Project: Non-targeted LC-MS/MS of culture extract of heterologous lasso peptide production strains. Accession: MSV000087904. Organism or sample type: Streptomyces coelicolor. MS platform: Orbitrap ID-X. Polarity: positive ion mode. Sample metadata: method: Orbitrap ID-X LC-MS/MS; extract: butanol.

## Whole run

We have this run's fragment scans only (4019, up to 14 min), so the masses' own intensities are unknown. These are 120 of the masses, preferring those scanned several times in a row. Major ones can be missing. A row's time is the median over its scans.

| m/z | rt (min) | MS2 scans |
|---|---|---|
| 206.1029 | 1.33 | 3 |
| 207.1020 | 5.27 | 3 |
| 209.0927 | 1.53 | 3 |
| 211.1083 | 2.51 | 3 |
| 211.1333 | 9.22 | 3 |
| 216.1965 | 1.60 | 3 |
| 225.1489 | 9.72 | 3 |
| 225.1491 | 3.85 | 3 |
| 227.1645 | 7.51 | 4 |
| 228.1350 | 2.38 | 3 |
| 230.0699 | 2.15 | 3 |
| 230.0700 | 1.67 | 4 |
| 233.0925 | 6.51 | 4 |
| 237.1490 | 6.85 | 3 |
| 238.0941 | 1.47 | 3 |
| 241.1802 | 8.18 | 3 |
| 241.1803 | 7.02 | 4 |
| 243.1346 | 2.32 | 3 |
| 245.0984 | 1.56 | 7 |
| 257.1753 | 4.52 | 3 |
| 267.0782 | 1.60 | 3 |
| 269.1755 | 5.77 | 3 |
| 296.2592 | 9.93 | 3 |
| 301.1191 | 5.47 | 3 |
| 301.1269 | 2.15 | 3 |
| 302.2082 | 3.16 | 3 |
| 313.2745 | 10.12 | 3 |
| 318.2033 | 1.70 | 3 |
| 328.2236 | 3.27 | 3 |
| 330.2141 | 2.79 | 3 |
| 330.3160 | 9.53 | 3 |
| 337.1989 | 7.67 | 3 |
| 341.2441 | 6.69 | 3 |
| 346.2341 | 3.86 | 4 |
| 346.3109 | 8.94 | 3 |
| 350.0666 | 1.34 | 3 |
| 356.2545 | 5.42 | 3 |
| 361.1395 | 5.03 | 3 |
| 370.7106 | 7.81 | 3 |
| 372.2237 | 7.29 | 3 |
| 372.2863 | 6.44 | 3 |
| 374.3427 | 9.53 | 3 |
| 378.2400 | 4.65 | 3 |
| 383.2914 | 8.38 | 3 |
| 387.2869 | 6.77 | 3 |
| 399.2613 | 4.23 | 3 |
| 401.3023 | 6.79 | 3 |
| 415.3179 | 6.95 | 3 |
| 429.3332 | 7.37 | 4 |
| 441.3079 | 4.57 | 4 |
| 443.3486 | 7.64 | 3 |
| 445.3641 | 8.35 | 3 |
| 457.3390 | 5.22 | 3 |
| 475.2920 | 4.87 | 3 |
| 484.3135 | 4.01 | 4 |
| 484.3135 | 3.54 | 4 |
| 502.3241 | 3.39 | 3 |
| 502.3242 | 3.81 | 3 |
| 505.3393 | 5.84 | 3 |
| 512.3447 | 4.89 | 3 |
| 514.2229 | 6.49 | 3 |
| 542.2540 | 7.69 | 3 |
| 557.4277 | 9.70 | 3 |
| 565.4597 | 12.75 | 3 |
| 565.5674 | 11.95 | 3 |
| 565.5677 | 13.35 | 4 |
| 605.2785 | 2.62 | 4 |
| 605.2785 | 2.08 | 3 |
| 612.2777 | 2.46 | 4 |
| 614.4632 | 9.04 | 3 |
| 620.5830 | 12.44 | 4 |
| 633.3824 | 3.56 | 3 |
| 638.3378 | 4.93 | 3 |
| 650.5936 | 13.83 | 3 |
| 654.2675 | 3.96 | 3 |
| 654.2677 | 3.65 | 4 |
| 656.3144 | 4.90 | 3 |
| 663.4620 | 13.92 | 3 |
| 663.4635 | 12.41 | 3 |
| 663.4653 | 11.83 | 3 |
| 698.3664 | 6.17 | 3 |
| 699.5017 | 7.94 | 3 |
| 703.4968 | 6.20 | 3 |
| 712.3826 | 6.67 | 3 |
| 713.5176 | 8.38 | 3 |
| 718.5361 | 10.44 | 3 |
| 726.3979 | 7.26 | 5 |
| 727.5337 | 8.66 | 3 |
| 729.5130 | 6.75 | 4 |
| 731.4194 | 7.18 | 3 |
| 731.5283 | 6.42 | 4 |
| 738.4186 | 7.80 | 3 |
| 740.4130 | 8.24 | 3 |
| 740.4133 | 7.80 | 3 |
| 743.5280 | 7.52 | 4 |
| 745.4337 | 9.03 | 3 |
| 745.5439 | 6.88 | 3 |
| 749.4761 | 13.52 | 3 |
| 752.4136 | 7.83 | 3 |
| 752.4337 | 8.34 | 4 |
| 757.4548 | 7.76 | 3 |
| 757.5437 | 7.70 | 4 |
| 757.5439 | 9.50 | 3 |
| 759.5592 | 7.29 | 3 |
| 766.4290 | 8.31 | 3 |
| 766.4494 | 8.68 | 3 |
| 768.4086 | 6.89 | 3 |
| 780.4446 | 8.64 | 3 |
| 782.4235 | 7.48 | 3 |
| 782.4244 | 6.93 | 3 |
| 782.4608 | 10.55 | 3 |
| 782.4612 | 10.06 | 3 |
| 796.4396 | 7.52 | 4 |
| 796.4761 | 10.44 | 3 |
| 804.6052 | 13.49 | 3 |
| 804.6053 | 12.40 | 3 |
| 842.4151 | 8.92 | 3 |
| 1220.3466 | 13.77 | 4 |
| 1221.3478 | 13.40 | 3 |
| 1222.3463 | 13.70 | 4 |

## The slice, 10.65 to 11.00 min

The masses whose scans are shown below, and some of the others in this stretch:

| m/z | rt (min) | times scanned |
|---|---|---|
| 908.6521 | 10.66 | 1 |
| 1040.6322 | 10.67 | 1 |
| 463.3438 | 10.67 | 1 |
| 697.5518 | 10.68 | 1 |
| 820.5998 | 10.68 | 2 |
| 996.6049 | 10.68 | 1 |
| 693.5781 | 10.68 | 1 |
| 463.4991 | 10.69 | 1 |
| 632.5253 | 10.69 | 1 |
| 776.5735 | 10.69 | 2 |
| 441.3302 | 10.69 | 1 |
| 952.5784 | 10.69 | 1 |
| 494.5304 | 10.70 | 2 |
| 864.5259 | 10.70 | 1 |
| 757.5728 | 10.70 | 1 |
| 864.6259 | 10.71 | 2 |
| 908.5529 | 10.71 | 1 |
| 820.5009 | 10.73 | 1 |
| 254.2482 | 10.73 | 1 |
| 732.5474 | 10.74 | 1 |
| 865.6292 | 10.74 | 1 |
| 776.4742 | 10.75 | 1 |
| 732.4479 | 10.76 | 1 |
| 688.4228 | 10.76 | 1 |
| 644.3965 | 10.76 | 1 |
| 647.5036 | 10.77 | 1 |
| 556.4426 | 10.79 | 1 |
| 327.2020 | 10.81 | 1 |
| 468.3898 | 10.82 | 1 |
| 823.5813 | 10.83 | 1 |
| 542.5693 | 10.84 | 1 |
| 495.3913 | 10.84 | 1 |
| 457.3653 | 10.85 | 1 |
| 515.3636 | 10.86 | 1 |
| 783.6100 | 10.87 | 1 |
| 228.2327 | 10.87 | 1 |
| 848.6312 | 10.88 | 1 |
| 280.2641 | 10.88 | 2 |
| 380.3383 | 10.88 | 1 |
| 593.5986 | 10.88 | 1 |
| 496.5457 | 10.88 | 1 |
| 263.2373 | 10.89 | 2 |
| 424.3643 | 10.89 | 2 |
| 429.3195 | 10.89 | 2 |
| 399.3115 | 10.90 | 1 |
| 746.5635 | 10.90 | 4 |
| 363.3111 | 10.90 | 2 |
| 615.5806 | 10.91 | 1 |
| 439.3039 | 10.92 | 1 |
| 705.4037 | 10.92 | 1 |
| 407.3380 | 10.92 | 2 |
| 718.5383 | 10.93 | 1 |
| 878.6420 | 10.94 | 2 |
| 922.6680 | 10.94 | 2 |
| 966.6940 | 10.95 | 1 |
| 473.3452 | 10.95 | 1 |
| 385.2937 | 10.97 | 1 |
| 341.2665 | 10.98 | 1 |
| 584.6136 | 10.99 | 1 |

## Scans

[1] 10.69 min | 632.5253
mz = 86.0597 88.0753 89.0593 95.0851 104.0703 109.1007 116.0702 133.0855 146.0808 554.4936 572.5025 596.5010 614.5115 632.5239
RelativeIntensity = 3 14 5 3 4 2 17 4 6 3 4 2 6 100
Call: Ion formula probably C39H70NO5+. (p = 0.61).
Fragment ions:
- 86.0597: C4H8NO+
- 88.0753: C4H10NO+
- 95.0851: C7H11+
- 104.0703: C4H10NO2+
- 109.1007: C8H13+
- 116.0702: C5H10NO2+
- 146.0808: C6H12NO3+
- 554.4936: C37H64NO2+ (loss of C2H6O3)
- 572.5025: C37H66NO3+ (loss of C2H4O2)
- 632.5239: precursor

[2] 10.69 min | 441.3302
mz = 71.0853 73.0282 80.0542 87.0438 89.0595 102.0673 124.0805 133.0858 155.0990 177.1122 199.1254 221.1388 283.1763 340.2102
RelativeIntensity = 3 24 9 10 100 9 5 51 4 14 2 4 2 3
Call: Low-mass fragments fit 133.0858 C6H13O3+, 89.0595 C4H9O2+, 87.0438 C4H7O2+, 73.0282 C3H5O2+. Often a marker: 133.0858 (polyethylene glycol unit), 89.0595 (polyethylene glycol unit); isomers are possible.

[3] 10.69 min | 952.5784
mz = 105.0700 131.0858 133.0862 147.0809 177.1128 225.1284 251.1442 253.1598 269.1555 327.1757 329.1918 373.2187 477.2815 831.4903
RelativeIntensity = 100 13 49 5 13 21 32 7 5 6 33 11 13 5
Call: Low-mass fragments fit 133.0862 C6H13O3+, 131.0858 C10H11+, 105.0700 C8H9+. Often a marker: 133.0862 (polyethylene glycol unit); isomers are possible.

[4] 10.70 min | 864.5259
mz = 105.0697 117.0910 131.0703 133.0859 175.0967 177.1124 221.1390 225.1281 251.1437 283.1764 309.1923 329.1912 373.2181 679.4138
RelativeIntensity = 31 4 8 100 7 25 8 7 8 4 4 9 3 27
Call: Low-mass fragments fit 133.0859 C6H13O3+, 131.0703 C6H11O3+, 105.0697 C8H9+. Often a marker: 133.0859 (polyethylene glycol unit); isomers are possible.

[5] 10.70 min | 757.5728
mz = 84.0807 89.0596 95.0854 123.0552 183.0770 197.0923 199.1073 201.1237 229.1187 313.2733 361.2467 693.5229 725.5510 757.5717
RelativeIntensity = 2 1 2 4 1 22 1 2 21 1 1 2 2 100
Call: Low-mass fragments fit 123.0552 C6H7N2O+, 95.0854 C7H11+, 89.0596 C4H9O2+, 84.0807 C5H10N+. Formula candidates: C45H77N2O7+ 0.09.

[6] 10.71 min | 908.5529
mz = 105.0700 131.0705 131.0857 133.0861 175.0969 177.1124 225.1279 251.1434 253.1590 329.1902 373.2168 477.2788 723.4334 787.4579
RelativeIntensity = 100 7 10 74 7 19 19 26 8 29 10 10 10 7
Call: Low-mass fragments fit 133.0861 C6H13O3+, 131.0857 C10H11+, 131.0705 C6H11O3+, 105.0700 C8H9+. Often a marker: 133.0861 (polyethylene glycol unit); isomers are possible.

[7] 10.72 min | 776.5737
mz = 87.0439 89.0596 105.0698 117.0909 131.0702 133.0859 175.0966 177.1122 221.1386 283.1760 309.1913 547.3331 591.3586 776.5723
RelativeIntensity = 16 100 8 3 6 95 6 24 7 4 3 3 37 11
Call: Ion formula probably C38H82NO14+. (p = 0.50). Likely class: Organooxygen compounds.
Fragment ions:
- 87.0439: C4H7O2+
- 89.0596: C4H9O2+
- 105.0698: C8H9+
- 131.0702: C6H11O3+
- 133.0859: C6H13O3+
- 175.0966: C8H15O4+
- 177.1122: C8H17O4+
- 221.1386: C10H21O5+
- 591.3586: C26H55O14+ (loss of C12H27N)
- 776.5723: precursor
Ranked candidates for C38H78O14 [M+NH4]+:
- CCCCCCCCCCCCOCCOCCOCCOCCOCCOCCOCCOCCOCCOCCOCCOCCOCCO 42%
- other 58%

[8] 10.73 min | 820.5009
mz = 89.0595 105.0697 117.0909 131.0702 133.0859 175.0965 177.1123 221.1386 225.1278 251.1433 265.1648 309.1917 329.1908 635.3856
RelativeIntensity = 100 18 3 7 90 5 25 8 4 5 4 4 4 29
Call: Low-mass fragments fit 133.0859 C6H13O3+, 131.0702 C6H11O3+, 105.0697 C8H9+, 89.0595 C4H9O2+. Often a marker: 133.0859 (polyethylene glycol unit), 89.0595 (polyethylene glycol unit); isomers are possible.

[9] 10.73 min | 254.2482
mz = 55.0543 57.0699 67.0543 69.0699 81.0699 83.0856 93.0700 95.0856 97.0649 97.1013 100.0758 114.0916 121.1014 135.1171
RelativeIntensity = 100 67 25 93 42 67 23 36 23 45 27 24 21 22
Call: Tentatively the lipid FA 16:1 amide (C16H31NO, [M+H]+). (p = 0.66).
Fragment ions:
- 55.0543: C4H7+ (loss of C12H25NO)
- 57.0699: C4H9+ (loss of C12H23NO)
- 67.0543: C5H7+ (loss of C11H25NO)
- 69.0699: C5H9+ (loss of C11H23NO)
- 81.0699: C6H9+ (loss of C10H23NO)
- 83.0856: C6H11+ (loss of C10H21NO)
- 93.0700: C7H9+
- 95.0856: C7H11+ (loss of C9H21NO)
- 97.0649: C6H9O+ (loss of C10H23N)
- 97.1013: C7H13+ (loss of C9H19NO)
- 100.0758: C5H10NO+ (loss of C11H22)
- 114.0916: C6H12NO+ (loss of C10H20)
- 121.1014: C9H13+
- 135.1171: C10H15+

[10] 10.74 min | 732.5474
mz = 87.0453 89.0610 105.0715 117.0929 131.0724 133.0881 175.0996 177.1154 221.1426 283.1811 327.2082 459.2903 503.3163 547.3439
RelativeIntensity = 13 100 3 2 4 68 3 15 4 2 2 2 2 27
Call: Ion formula probably C36H78NO13+.

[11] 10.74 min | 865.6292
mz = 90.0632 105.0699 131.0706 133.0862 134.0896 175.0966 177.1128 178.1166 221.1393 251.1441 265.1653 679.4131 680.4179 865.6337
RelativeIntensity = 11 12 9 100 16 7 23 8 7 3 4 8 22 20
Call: C42H90NO16+; most likely C42H86O16 as [M+NH4]+. No structure assigned. What was isolated is the M+1 isotope of that ion. (p = 0.75)

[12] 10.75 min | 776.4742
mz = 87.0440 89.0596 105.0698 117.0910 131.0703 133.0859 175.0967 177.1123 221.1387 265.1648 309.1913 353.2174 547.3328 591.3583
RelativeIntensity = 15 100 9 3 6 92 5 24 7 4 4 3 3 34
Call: Low-mass fragments fit 133.0859 C6H13O3+, 131.0703 C6H11O3+, 105.0698 C8H9+, 89.0596 C4H9O2+, 87.0440 C4H7O2+. Often a marker: 133.0859 (polyethylene glycol unit), 89.0596 (polyethylene glycol unit); isomers are possible.

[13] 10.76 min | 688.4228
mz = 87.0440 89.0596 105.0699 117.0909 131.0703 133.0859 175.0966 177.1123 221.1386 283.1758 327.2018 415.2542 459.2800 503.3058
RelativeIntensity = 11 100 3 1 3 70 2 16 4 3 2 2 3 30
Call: Low-mass fragments fit 133.0859 C6H13O3+, 89.0596 C4H9O2+, 87.0440 C4H7O2+. Often a marker: 133.0859 (polyethylene glycol unit), 89.0596 (polyethylene glycol unit); isomers are possible.

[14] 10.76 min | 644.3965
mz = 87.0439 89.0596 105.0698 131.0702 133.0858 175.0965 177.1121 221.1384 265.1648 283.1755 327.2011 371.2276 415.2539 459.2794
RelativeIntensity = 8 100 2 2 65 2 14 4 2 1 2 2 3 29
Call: Low-mass fragments fit 133.0858 C6H13O3+, 89.0596 C4H9O2+, 87.0439 C4H7O2+. Often a marker: 133.0858 (polyethylene glycol unit), 89.0596 (polyethylene glycol unit); isomers are possible.

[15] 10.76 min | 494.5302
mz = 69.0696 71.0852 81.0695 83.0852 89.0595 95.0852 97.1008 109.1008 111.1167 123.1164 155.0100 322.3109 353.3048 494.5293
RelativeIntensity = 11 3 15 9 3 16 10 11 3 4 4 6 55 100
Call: Low-mass fragments fit 123.1164 C9H15+, 111.1167 C8H15+, 109.1008 C8H13+, 97.1008 C7H13+, 95.0852 C7H11+, 89.0595 C4H9O2+, 83.0852 C6H11+, 81.0695 C6H9+, 71.0852 C5H11+, 69.0696 C5H9+.

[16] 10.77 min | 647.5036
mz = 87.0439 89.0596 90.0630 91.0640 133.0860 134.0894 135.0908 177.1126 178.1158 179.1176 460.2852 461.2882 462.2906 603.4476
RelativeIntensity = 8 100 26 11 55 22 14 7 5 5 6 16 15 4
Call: Low-mass fragments fit 133.0860 C6H13O3+, 89.0596 C4H9O2+, 87.0439 C4H7O2+. Often a marker: 133.0860 (polyethylene glycol unit), 89.0596 (polyethylene glycol unit); isomers are possible.

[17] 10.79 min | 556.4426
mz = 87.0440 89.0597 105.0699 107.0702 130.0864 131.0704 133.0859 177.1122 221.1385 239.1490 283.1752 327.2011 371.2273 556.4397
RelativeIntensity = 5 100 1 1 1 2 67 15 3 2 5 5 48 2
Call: [M+NH4]+ of C28H58O9; probably Octaethylene glycol monododecyl ether, CCCCCCCCCCCCOCCOCCOCCOCCOCCOCCOCCOCCO or a near isomer. (p = 0.75).
Fragment ions:
- 87.0440: C4H7O2+
- 89.0597: C4H9O2+
- 133.0859: C6H13O3+
- 177.1122: C8H17O4+
- 283.1752: C12H27O7+
- 327.2011: C14H31O8+
- 371.2273: C16H35O9+ (loss of C12H27N)
- 556.4397: precursor

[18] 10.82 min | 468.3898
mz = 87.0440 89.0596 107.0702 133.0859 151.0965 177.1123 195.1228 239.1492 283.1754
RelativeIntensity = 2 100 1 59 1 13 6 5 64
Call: C24H54NO7+; most likely C24H50O7 as [M+NH4]+. No structure assigned. (p = 0.84).
Fragment ions:
- 195.1228: C8H19O5+
- 239.1492: C10H23O6+
- 283.1754: C12H27O7+ (loss of C12H27N)
Ranked candidates for C24H50O7 [M+NH4]+:
- Hexaethylene glycol monododecyl ether, CCCCCCCCCCCCOCCOCCOCCOCCOCCOCCO 38%
- CCCCCCCCCCC(C)OCCOCCOCCOCCOCCOCCO (in silico) 5%
- other 57%

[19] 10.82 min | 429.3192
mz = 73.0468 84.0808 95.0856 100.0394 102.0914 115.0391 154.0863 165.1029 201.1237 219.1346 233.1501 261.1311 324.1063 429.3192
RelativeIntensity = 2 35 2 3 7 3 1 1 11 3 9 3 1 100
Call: Low-mass fragments fit 115.0391 C5H7O3+, 102.0914 C5H12NO+, 100.0394 C4H6NO2+, 84.0808 C5H10N+. Often a marker: 84.0808 (lysine or pipecolate immonium); isomers are possible.

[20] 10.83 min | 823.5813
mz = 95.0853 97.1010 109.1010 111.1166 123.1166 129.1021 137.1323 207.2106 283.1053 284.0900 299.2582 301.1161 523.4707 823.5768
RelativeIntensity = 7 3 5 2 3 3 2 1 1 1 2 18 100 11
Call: Tentatively CCCCCCCCCCCCCCC(=O)OCC(COP(=O)(O)OCC(O)COC(=O)C(N)CCCCN)OC(=O)CCCCCCCCCCCCCC or a related isomer (C42H83N2O11P, [M+H]+). (p = 0.52).
Fragment ions:
- 95.0853: C7H11+
- 109.1010: C8H13+
- 301.1161: C9H22N2O7P+
- 523.4707: C33H63O4+
- 823.5768: precursor
Ranked candidates for C42H83N2O11P [M+H]+:
- CCCCCCCCCCCCCCC(=O)OCC(COP(=O)(O)OCC(O)COC(=O)C(N)CCCCN)OC(=O)CCCCCCCCCCCCCC 32%
- CC(C)CCCCCCCCCCCC(=O)OCC(COP(=O)(O)OCC(O)COC(=O)C(N)CCCCN)OC(=O)CCCCCCCCCCCC(C)C (in silico) 6%
- other 62%

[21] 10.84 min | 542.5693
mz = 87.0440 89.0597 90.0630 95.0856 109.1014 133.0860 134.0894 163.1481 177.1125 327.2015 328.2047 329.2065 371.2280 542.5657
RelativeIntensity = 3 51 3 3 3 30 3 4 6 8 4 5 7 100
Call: Low-mass fragments fit 163.1481 C12H19+, 133.0860 C6H13O3+, 95.0856 C7H11+, 89.0597 C4H9O2+, 87.0440 C4H7O2+. Often a marker: 133.0860 (polyethylene glycol unit), 89.0597 (polyethylene glycol unit); isomers are possible.

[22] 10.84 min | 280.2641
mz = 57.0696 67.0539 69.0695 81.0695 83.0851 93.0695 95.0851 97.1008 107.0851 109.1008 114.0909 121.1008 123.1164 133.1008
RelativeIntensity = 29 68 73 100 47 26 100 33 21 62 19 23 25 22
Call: Composition C18H34NO+; not identified further. (p = 1.00).
Fragment ions:
- 57.0696: C4H9+
- 67.0539: C5H7+
- 69.0695: C5H9+
- 81.0695: C6H9+ (loss of C12H25NO)
- 83.0851: C6H11+ (loss of C12H23NO)
- 93.0695: C7H9+ (loss of C11H25NO)
- 95.0851: C7H11+ (loss of C11H23NO)
- 97.1008: C7H13+ (loss of C11H21NO)
- 107.0851: C8H11+ (loss of C10H23NO)
- 109.1008: C8H13+ (loss of C10H21NO)
- 114.0909: C6H12NO+ (loss of C12H22)
- 121.1008: C9H13+ (loss of C9H21NO)
- 123.1164: C9H15+ (loss of C9H19NO)
- 133.1008: C10H13+

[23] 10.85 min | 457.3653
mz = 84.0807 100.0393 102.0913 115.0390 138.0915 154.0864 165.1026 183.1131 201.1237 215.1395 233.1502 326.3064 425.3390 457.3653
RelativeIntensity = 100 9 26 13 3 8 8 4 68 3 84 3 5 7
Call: C25H49N2O5+; most likely C25H48N2O5 as [M+H]+. No structure assigned. (p = 0.86).
Fragment ions:
- 84.0807: C5H10N+
- 100.0393: C4H6NO2+
- 102.0913: C5H12NO+
- 115.0390: C5H7O3+
- 154.0864: C8H12NO2+
- 165.1026: C9H13N2O+
- 201.1237: C9H17N2O3+
- 233.1502: C10H21N2O4+
- 425.3390: C24H45N2O4+ (loss of CH4O)
- 457.3653: precursor

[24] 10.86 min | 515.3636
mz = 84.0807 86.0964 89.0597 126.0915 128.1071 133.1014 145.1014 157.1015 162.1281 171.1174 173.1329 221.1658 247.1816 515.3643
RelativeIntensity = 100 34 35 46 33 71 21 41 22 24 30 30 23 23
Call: Low-mass fragments fit 173.1329 C13H17+, 171.1174 C13H15+, 162.1281 C11H16N+, 157.1015 C12H13+, 145.1014 C11H13+, 133.1014 C10H13+, 128.1071 C7H14NO+, 126.0915 C7H12NO+, 89.0597 C4H9O2+, 86.0964 C5H12N+, 84.0807 C5H10N+. Often a marker: 89.0597 (polyethylene glycol unit), 86.0964 (leucine or isoleucine immonium), 84.0807 (lysine or pipecolate immonium); isomers are possible.

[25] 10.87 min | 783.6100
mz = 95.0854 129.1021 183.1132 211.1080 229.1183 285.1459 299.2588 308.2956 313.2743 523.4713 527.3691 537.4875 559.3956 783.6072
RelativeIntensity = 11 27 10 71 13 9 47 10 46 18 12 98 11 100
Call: Low-mass fragments fit 129.1021 C6H13N2O+, 95.0854 C7H11+.

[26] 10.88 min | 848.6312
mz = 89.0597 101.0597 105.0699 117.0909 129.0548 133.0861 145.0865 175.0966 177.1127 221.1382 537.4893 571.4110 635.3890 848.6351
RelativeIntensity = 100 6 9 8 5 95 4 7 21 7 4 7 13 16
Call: Ion formula probably C42H90NO15+. (p = 0.58).
Fragment ions:
- 89.0597: C4H9O2+
- 101.0597: C5H9O2+
- 105.0699: C8H9+
- 117.0909: C6H13O2+
- 129.0548: C6H9O3+
- 133.0861: C6H13O3+
- 145.0865: C7H13O3+
- 175.0966: C8H15O4+
- 177.1127: C8H17O4+
- 221.1382: C10H21O5+
- 848.6351: precursor
Ranked candidates for C42H86O15 [M+NH4]+:
- CCCCCCCCCCCCCCOCCOCCOCCOCCOCCOCCOCCOCCOCCOCCOCCOCCOCCOCCO 46%
- other 54%

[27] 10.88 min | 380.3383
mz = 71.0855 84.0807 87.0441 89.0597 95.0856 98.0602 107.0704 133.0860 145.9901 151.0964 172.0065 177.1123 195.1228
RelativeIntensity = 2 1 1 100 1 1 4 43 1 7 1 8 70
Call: Tentatively 3,6,9,12-Tetraoxatetracosan-1-ol, CCCCCCCCCCCCOCCOCCOCCOCCO or a related isomer (C20H42O5, [M+NH4]+). (p = 0.69).
Fragment ions:
- 107.0704: C4H11O3+
- 151.0964: C6H15O4+
- 195.1228: C8H19O5+ (loss of C12H27N)

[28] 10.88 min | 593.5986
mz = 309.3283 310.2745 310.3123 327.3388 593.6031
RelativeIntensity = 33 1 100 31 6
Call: Ion formula probably C38H77N2O2+. This spectrum alone may not be enough to confirm it.

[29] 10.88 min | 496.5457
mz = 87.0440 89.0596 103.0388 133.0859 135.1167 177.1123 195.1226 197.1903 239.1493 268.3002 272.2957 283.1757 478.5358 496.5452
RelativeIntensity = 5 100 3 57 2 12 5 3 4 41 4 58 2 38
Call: Low-mass fragments fit 133.0859 C6H13O3+, 89.0596 C4H9O2+. Often a marker: 133.0859 (polyethylene glycol unit), 89.0596 (polyethylene glycol unit); isomers are possible.

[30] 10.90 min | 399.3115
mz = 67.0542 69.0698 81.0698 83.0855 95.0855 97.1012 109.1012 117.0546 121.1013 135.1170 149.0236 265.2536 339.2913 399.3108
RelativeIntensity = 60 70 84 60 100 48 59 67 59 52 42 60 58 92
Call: Low-mass fragments fit 135.1170 C10H15+, 121.1013 C9H13+, 117.0546 C5H9O3+, 109.1012 C8H13+, 97.1012 C7H13+, 95.0855 C7H11+, 83.0855 C6H11+, 81.0698 C6H9+, 69.0698 C5H9+, 67.0542 C5H7+.

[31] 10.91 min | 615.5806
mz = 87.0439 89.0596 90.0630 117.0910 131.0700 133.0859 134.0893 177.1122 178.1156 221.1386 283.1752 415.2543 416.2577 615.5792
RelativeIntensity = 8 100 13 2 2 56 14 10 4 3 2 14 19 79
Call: [M+Na]+ of C38H76N2O2; probably CCCCCCCCCCCCCCCCCC(=O)NCCNC(=O)CCCCCCCCCCCCCCCCC or a near isomer. Another ion of the same compound would help confirm this. (p = 0.71).
Fragment ions:
- 87.0439: C4H7O2+
- 615.5792: precursor

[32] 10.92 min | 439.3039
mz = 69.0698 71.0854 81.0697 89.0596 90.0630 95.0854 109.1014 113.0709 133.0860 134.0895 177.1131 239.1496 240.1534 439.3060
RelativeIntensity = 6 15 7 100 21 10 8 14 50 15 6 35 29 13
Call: Ion formula probably C23H44NaO6+. (p = 0.69).
Fragment ions:
- 69.0698: C5H9+
- 71.0854: C5H11+
- 81.0697: C6H9+
- 95.0854: C7H11+
- 109.1014: C8H13+
- 239.1496: C10H23O6+
- 439.3060: precursor

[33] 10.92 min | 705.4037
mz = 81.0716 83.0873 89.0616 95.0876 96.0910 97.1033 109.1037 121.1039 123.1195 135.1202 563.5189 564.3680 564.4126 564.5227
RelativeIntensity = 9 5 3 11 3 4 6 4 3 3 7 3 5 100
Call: Ion formula probably C33H62NaO14+. Another ion of the same compound would help confirm this. Much of the strong signal is not assigned to this ion.

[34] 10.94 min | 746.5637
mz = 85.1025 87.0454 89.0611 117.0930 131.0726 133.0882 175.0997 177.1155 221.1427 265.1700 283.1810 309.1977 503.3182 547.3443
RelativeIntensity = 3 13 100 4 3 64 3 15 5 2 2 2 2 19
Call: Ion formula probably C37H80NO13+.

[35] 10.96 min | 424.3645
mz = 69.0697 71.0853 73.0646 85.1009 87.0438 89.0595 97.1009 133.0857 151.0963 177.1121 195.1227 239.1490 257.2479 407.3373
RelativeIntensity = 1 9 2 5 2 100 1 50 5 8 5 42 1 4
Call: [M+NH4]+ of C22H46O6; probably Laureth-5, CCCCCCCCCCCCOCCOCCOCCOCCOCCO or a near isomer. (p = 0.72).
Fragment ions:
- 71.0853: C5H11+
- 85.1009: C6H13+
- 151.0963: C6H15O4+
- 195.1227: C8H19O5+
- 239.1490: C10H23O6+ (loss of C12H27N)

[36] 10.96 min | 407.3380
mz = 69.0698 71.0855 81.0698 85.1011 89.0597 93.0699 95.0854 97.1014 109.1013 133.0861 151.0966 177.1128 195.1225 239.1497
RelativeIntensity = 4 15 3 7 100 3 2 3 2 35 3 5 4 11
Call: Comes out with scan 35, and together they fit one molecule, C22H46O6, as [M+NH4]+ there and [M+H]+ here. C22H46O6, [M+H]+: Laureth-5 or an isomer (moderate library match). CCCCCCCCCCCCOCCOCCOCCOCCOCCO The spectrum does not place double bonds or branches.
Fragment ions:
- 69.0698: C5H9+
- 71.0855: C5H11+
- 85.1011: C6H13+
- 97.1014: C7H13+
- 151.0966: C6H15O4+
- 195.1225: C8H19O5+
- 239.1497: C10H23O6+ (loss of C12H24)

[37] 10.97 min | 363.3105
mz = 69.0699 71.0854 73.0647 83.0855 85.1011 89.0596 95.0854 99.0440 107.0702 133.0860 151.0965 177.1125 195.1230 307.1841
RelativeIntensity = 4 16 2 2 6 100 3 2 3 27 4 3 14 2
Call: Appears at about the same time as scan 27, and together they fit one molecule, C20H42O5, as [M+NH4]+ there and [M+H]+ here. [M+H]+ of C20H42O5; probably 3,6,9,12-Tetraoxatetracosan-1-ol, CCCCCCCCCCCCOCCOCCOCCOCCO or a near isomer. (p = 0.87). Likely class: Organooxygen compounds.
Fragment ions:
- 71.0854: C5H11+
- 85.1011: C6H13+
- 195.1230: C8H19O5+ (loss of C12H24)

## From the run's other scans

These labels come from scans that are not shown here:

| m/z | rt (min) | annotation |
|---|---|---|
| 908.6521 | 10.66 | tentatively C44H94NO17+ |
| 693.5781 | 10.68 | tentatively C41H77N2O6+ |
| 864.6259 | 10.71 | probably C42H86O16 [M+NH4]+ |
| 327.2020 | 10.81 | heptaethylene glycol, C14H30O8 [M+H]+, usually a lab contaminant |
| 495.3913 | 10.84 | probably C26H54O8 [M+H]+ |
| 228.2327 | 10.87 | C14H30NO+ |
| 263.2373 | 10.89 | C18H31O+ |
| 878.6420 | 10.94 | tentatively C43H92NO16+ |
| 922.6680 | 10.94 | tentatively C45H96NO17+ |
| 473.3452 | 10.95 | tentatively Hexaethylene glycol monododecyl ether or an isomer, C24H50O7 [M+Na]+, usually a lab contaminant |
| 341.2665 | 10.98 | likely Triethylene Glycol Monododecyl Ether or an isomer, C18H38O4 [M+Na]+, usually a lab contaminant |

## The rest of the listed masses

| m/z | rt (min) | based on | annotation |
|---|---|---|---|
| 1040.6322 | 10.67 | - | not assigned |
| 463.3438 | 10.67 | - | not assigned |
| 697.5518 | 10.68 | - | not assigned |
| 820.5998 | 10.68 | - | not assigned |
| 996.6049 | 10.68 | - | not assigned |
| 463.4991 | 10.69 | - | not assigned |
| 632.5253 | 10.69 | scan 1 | tentatively C39H70NO5+ |
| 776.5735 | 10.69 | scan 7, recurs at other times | tentatively C38H82NO14+ (perhaps background, or a peak's tail) |
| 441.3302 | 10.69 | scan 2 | not assigned |
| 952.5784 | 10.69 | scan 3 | not assigned |
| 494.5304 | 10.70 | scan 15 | not assigned |
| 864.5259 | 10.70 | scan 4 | not assigned |
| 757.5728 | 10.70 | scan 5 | not assigned |
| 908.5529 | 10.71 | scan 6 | not assigned |
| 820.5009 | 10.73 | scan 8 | not assigned |
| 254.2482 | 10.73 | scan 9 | tentatively FA 16:1 amide, C16H31NO [M+H]+, usually a lab contaminant |
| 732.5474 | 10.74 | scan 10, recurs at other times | tentatively C36H78NO13+ (perhaps background, or a peak's tail) |
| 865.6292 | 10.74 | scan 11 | perhaps an isotope peak of C42H90NO16+ |
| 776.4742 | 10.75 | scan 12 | not assigned |
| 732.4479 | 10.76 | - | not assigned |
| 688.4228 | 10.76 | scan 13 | not assigned |
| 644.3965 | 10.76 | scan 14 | not assigned |
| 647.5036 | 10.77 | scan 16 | not assigned |
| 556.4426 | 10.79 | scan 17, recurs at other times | likely Octaethylene glycol monododecyl ether or an isomer, C28H58O9 [M+NH4]+, usually a lab contaminant (perhaps background, or a peak's tail) |
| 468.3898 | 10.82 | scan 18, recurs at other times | probably C24H50O7 [M+NH4]+ (perhaps background, or a peak's tail) |
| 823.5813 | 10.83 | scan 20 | tentatively CCCCCCCCCCCCCCC(=O)OCC(COP(=O)(O)OCC(O)COC(=O)C(N)CCCCN)OC(=O)CCCCCCCCCCCCCC or an isomer, C42H83N2O11P [M+H]+ |
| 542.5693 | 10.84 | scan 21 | not assigned |
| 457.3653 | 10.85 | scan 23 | probably C25H48N2O5 [M+H]+ |
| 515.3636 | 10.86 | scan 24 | not assigned |
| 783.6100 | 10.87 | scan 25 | not assigned |
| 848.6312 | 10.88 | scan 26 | tentatively C42H90NO15+ |
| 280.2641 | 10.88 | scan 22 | C18H34NO+ |
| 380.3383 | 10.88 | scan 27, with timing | probably [M+NH4]+ of the molecule that gives 363.3111 (likely 3,6,9,12-Tetraoxatetracosan-1-ol or an isomer), usually a lab contaminant |
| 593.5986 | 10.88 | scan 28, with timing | probably [M+H]+ of the molecule that gives 615.5806 (C38H76N2O2), usually a lab contaminant |
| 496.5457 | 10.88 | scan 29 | not assigned |
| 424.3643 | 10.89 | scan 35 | likely Laureth-5 or an isomer, C22H46O6 [M+NH4]+, usually a lab contaminant |
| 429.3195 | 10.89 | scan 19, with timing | probably [M+Na]+ of the molecule that gives 424.3643 (likely Laureth-5 or an isomer), usually a lab contaminant |
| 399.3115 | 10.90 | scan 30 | not assigned |
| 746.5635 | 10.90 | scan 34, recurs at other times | tentatively C37H80NO13+ (perhaps background, or a peak's tail) |
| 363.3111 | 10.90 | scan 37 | likely 3,6,9,12-Tetraoxatetracosan-1-ol or an isomer, C20H42O5 [M+H]+, usually a lab contaminant |
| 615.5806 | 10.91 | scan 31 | likely CCCCCCCCCCCCCCCCCC(=O)NCCNC(=O)CCCCCCCCCCCCCCCCC or an isomer, C38H76N2O2 [M+Na]+, usually a lab contaminant |
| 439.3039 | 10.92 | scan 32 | tentatively C23H44NaO6+ |
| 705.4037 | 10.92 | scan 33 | tentatively C33H62NaO14+ (the spectrum may be mixed) |
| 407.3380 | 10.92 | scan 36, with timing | probably [M+H]+ of the molecule that gives 424.3643 (likely Laureth-5 or an isomer), usually a lab contaminant |
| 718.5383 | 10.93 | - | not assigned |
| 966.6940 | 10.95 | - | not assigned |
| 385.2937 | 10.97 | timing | probably [M+Na]+ of the molecule that gives 363.3111 (likely 3,6,9,12-Tetraoxatetracosan-1-ol or an isomer), usually a lab contaminant |
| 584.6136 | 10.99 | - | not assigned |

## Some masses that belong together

- At 10.89 min, 3 masses probably come from one molecule, likely Laureth-5 or an isomer (C22H46O6), usually a lab contaminant: 424.3643 [M+NH4]+, 407.3380 [M+H]+ and 429.3195 [M+Na]+.
- At 10.90 min, 3 masses probably come from one molecule, likely 3,6,9,12-Tetraoxatetracosan-1-ol or an isomer (C20H42O5), usually a lab contaminant: 363.3111 [M+H]+, 385.2937 [M+Na]+ and 380.3383 [M+NH4]+.
- At 10.91 min, 2 masses probably come from one molecule, likely CCCCCCCCCCCCCCCCCC(=O)NCCNC(=O)CCCCCCCCCCCCCCCCC or an isomer (C38H76N2O2), usually a lab contaminant: 615.5806 [M+Na]+ and 593.5986 [M+H]+.